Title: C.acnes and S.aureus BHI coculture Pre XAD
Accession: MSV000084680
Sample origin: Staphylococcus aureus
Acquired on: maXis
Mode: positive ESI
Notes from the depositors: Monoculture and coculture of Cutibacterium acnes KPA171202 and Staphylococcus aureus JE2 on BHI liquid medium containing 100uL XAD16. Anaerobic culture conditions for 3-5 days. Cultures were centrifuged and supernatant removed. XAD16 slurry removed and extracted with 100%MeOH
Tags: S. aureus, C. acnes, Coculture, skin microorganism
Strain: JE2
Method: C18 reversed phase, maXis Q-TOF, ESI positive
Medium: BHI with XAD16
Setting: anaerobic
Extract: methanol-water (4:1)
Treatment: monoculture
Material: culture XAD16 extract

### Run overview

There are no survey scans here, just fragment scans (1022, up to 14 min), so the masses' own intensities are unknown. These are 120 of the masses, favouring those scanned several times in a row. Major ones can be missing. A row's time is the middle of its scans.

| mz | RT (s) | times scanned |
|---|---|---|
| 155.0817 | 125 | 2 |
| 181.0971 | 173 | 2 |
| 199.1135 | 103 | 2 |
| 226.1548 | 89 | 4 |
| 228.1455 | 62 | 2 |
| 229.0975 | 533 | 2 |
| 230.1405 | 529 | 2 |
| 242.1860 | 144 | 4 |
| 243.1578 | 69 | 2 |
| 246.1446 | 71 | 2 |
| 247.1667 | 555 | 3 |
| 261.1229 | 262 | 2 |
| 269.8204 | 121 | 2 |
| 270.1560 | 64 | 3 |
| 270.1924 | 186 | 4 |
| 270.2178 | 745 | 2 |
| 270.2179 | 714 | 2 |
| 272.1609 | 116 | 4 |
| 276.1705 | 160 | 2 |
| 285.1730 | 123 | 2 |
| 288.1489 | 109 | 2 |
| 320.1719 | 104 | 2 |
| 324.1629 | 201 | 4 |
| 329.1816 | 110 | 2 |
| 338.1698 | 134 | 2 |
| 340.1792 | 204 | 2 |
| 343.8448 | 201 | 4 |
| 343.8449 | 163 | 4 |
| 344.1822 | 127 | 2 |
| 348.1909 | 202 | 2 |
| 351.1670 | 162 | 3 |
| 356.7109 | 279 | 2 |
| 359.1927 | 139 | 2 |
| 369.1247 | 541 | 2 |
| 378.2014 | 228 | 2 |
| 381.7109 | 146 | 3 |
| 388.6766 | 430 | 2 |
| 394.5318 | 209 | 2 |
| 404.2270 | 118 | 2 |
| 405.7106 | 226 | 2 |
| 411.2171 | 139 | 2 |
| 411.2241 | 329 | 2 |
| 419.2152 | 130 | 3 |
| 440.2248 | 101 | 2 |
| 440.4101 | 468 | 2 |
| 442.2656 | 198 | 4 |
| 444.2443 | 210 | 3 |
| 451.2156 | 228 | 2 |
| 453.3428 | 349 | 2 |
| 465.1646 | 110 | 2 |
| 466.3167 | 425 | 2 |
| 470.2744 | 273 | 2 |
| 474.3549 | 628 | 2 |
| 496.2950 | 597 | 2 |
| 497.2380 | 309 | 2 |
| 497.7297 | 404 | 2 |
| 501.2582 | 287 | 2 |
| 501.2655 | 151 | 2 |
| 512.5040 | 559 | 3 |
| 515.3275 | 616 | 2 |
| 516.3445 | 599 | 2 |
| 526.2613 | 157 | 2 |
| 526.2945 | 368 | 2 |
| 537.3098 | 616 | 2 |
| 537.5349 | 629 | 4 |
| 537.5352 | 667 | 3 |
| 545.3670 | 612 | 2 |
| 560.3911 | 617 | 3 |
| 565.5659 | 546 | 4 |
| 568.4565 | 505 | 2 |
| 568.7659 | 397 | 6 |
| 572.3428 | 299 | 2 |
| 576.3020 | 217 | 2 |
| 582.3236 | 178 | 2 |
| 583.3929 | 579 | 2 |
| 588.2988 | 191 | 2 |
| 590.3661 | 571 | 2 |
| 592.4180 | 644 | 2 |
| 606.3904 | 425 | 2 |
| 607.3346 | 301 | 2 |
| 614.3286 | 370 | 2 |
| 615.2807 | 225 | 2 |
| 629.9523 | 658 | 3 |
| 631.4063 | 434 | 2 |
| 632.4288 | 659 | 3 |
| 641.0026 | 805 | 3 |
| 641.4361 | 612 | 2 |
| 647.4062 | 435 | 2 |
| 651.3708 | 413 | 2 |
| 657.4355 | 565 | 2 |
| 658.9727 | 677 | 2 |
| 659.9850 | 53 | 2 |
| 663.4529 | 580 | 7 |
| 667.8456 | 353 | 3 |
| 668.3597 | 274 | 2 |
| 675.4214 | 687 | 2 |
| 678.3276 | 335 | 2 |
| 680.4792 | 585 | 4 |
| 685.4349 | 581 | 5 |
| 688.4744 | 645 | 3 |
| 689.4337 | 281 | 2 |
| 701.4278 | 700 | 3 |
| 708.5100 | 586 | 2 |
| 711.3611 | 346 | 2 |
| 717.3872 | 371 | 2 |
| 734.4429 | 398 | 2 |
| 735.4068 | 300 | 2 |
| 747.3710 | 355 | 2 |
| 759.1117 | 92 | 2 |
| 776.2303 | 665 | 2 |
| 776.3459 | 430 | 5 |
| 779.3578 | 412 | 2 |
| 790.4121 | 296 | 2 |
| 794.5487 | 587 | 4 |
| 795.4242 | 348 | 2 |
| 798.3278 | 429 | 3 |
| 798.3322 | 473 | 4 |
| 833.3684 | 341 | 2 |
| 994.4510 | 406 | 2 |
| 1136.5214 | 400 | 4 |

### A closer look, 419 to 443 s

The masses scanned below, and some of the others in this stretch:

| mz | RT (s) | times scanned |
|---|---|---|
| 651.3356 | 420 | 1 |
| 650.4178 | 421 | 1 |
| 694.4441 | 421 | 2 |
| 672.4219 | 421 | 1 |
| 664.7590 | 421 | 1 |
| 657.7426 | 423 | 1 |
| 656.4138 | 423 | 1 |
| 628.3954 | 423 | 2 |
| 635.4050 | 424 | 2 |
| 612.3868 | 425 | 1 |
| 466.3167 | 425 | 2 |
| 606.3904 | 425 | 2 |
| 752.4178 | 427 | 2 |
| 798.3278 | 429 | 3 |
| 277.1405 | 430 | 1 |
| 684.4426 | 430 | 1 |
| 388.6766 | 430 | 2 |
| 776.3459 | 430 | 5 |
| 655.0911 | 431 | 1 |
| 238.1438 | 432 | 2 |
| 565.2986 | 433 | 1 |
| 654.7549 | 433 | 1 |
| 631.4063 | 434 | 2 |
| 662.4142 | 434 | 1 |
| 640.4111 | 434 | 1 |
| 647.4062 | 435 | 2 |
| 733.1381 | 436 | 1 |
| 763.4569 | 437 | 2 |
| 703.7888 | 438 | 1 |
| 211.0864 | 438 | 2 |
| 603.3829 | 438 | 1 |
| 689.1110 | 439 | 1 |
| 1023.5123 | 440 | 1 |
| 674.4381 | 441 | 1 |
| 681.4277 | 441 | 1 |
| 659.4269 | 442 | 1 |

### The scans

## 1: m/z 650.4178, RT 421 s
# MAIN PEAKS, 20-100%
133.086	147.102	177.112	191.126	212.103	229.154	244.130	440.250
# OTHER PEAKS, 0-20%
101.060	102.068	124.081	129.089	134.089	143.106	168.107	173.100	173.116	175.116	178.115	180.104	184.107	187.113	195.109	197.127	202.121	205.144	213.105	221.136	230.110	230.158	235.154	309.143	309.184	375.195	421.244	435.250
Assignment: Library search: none. No confident formula. Small ions: 147.102 C7H15O3+, 101.060 C5H9O2+.

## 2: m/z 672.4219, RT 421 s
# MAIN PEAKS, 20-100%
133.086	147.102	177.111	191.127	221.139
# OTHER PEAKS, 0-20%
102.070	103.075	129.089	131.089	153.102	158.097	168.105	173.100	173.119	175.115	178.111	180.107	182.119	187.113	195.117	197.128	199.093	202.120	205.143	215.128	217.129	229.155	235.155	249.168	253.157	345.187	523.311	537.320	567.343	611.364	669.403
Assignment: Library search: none. No confident formula. Small ions: 158.097 C11H12N+, 147.102 C7H15O3+, 133.086 C6H13O3+.

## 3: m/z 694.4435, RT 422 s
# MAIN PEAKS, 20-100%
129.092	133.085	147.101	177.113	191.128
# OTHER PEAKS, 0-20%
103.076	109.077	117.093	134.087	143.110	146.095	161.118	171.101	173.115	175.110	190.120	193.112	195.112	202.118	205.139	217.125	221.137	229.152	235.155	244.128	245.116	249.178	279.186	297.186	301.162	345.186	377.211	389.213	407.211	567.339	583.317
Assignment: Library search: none. No confident formula. Small ions: 161.118 C8H17O3+, 109.077 C6H9N2+, 103.076 C5H11O2+.

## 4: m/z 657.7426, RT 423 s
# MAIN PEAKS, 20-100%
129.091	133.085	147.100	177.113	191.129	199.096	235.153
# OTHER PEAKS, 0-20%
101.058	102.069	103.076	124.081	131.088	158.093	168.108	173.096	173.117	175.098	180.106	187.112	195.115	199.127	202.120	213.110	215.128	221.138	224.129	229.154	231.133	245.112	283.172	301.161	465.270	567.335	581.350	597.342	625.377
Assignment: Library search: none. No confident formula. Small ions: 158.093 C6H12N3O2+, 129.091 C7H13O2+.

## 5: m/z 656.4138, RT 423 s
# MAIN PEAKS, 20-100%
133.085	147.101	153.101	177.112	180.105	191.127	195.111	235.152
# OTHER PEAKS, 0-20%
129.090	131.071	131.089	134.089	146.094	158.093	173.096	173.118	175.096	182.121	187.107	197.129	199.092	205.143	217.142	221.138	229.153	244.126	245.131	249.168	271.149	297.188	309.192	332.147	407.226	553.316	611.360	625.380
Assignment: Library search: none. No confident formula. Neutral losses: C2H7N to 611.360. Small ions: 173.118 C9H17O3+.

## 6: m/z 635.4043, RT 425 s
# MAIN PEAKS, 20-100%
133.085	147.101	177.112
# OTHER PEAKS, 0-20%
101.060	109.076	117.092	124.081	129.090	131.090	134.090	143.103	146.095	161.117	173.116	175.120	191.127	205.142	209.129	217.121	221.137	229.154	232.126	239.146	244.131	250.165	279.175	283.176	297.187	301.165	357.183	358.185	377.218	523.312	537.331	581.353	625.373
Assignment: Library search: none. No confident formula. Small ions: 109.076 C6H9N2+, 101.060 C5H9O2+.

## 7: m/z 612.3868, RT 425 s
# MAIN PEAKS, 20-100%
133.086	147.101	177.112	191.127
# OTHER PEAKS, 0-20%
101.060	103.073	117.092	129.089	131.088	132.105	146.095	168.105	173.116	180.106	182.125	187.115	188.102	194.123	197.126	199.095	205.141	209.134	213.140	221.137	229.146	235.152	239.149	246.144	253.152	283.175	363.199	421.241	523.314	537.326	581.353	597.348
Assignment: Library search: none. No confident formula. Small ions: 133.086 C6H13O3+, 117.092 C6H13O2+, 101.060 C5H9O2+.

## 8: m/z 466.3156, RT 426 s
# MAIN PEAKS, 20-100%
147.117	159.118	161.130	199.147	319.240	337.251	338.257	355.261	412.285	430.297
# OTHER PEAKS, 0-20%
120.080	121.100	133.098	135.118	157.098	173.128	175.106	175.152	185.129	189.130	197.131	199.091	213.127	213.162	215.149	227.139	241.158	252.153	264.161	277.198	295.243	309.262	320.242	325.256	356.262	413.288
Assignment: Composition C26H44NO6+; not identified further. This scan alone may not settle the call.

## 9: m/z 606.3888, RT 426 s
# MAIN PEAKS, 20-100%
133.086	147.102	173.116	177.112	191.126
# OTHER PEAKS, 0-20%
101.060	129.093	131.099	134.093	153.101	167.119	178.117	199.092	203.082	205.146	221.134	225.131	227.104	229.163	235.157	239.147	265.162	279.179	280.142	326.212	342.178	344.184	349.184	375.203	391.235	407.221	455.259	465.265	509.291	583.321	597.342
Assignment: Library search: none. No confident formula. Small ions: 167.119 C9H15N2O+, 147.102 C7H15O3+, 133.086 C6H13O3+, 101.060 C5H9O2+.

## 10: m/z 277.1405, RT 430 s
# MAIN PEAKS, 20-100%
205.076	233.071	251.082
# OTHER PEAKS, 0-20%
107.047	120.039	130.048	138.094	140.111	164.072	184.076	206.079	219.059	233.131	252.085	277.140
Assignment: Composition C14H22NaO4+; not identified further. Another ion of the same compound would help confirm this. Some main peaks are unassigned, so the spectrum may be mixed.

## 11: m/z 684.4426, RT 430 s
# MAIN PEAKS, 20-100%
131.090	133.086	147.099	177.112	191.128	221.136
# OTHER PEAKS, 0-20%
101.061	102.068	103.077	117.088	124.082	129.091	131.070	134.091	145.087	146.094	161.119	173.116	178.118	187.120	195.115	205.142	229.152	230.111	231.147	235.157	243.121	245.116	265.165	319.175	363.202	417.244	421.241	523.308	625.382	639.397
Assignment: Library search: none. No confident formula. Small ions: 145.087 C7H13O3+, 133.086 C6H13O3+, 129.091 C7H13O2+.

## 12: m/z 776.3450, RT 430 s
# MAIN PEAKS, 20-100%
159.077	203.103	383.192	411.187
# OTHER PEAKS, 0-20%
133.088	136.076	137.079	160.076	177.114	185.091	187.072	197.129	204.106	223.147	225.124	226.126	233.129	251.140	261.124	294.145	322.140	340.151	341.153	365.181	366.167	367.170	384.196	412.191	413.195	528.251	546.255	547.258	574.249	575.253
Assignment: Ion C35H50N7O13+, likely [M+H]+ of C35H49N7O13; structure open. Likely class: Polypeptides.
Annotated peaks: 136.076: C8H10NO+; 159.077: C6H11N2O3+; 197.129: C10H17N2O2+; 203.103: C8H15N2O4+; 225.124: C11H17N2O3+
Possible structures for C35H49N7O13 [M+H]+ (probability): CC(C)CC(NC(=O)C1CCC(=O)N1)C(=O)NC(CC(=O)O)C(=O)NC(C)C(=O)NC(Cc1ccc(O)cc1)C(=O)N1CCCC1C(=O)NC(CO)C(=O)O (in silico) (0.10); none of these (0.90)

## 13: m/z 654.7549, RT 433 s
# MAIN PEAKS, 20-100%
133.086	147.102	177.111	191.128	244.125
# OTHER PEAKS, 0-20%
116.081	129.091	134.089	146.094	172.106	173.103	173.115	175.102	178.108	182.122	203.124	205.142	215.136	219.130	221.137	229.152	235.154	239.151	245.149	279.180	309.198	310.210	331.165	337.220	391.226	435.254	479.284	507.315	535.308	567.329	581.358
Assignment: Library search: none. No confident formula. Small ions: 173.103 C6H13N4O2+, 147.102 C7H15O3+, 129.091 C7H13O2+.

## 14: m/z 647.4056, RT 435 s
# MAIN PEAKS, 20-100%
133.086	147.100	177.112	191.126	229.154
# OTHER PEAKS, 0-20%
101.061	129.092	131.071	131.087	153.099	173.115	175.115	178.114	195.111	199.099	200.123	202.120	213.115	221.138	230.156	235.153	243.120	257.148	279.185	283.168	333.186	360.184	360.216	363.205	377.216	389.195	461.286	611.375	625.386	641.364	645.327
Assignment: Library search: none. No confident formula. Small ions: 131.071 C6H11O3+, 129.092 C7H13O2+.

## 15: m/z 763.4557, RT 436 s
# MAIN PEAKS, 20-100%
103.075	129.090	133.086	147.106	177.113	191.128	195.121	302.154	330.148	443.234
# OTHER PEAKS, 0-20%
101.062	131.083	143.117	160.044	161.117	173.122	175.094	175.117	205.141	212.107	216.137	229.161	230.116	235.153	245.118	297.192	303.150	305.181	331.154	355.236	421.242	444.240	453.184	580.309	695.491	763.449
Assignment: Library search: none. No confident formula. Small ions: 133.086 C6H13O3+, 103.075 C5H11O2+.

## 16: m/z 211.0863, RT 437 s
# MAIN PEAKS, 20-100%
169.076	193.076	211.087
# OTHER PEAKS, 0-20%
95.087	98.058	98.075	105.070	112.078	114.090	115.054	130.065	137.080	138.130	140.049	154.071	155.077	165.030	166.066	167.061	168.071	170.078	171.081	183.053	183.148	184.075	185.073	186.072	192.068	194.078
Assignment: Putatively 1-acetyl beta carboline (C13H10N2O, [M+H]+): CC(=O)c1nccc2c1[nH]c1ccccc12.
Annotated peaks: 166.066: C12H8N+ (loss of CH3NO); 167.061: C11H7N2+ (loss of C2H4O); 169.076: C11H9N2+ (loss of C2H2O); 184.075: C12H10NO+ (loss of HCN); 193.076: C13H9N2+ (loss of H2O); 211.087: C13H11N2O+ (precursor)

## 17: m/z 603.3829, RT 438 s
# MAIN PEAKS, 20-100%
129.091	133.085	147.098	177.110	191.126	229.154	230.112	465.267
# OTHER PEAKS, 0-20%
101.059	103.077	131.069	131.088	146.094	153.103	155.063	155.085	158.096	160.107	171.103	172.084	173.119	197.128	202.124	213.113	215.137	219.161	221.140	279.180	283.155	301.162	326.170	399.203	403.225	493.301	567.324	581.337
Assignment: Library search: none. No confident formula. Small ions: 153.103 C8H13N2O+, 129.091 C7H13O2+.

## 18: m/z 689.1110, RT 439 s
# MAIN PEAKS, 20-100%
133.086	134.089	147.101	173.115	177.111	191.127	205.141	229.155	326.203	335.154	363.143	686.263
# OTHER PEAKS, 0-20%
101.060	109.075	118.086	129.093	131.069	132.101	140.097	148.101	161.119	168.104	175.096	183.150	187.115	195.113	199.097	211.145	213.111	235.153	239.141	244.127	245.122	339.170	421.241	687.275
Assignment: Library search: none. No confident formula. Small ions: 133.086 C6H13O3+, 118.086 C5H12NO2+, 101.060 C5H9O2+.

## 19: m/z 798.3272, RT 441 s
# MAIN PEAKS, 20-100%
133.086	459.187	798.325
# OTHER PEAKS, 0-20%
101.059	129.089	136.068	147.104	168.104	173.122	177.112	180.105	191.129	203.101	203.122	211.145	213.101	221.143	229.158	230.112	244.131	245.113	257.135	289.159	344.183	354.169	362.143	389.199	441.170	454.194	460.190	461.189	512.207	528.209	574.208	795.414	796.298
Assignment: Appears at about the same time as scan 12, and the two masses fit one molecule, C35H49N7O13, as [M+H]+ there and [M+Na]+ here. So this ion is probably C35H49N7NaO13+.
Annotated peaks: 101.059: C5H9O2+; 133.086: C6H13O3+; 191.129: C10H15N4+; 211.145: C11H19N2O2+; 213.101: C11H11N5+•; 229.158: C14H19N3+•; 798.325: C35H49N7NaO13+ (precursor)

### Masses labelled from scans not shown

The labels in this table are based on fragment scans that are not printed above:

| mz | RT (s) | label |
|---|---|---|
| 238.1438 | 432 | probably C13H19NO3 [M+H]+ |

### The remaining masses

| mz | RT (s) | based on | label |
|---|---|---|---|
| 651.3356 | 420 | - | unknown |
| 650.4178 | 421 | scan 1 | unknown |
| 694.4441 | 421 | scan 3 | unknown |
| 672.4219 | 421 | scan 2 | unknown |
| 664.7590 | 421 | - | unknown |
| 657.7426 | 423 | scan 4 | unknown |
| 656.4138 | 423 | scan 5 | unknown |
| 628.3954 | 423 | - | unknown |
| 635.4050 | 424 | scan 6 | unknown |
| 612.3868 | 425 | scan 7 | unknown |
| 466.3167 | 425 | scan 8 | probably C26H44NO6+ |
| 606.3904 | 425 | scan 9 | unknown |
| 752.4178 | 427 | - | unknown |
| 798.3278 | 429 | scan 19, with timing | probably [M+Na]+ of the molecule that gives 776.3459 (C35H49N7O13) |
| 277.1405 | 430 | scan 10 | probably C14H22NaO4+ (the spectrum may be mixed) |
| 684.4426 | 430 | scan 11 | unknown |
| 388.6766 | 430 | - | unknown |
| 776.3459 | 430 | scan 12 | probably C35H49N7O13 [M+H]+ |
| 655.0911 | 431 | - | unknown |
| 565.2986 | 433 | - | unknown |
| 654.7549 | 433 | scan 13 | unknown |
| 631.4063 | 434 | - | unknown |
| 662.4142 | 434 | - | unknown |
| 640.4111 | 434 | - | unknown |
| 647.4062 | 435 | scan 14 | unknown |
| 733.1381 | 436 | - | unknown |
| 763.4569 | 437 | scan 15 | unknown |
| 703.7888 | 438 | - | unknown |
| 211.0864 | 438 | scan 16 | putatively 1-acetyl beta carboline, C13H10N2O [M+H]+ |
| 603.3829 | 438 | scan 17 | unknown |
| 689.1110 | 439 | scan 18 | unknown |
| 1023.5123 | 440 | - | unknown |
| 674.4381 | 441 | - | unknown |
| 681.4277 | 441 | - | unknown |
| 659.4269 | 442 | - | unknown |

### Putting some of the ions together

- At 430 s, 2 masses probably come from one molecule, C35H49N7O13: 776.3459 [M+H]+ and 798.3278 [M+Na]+.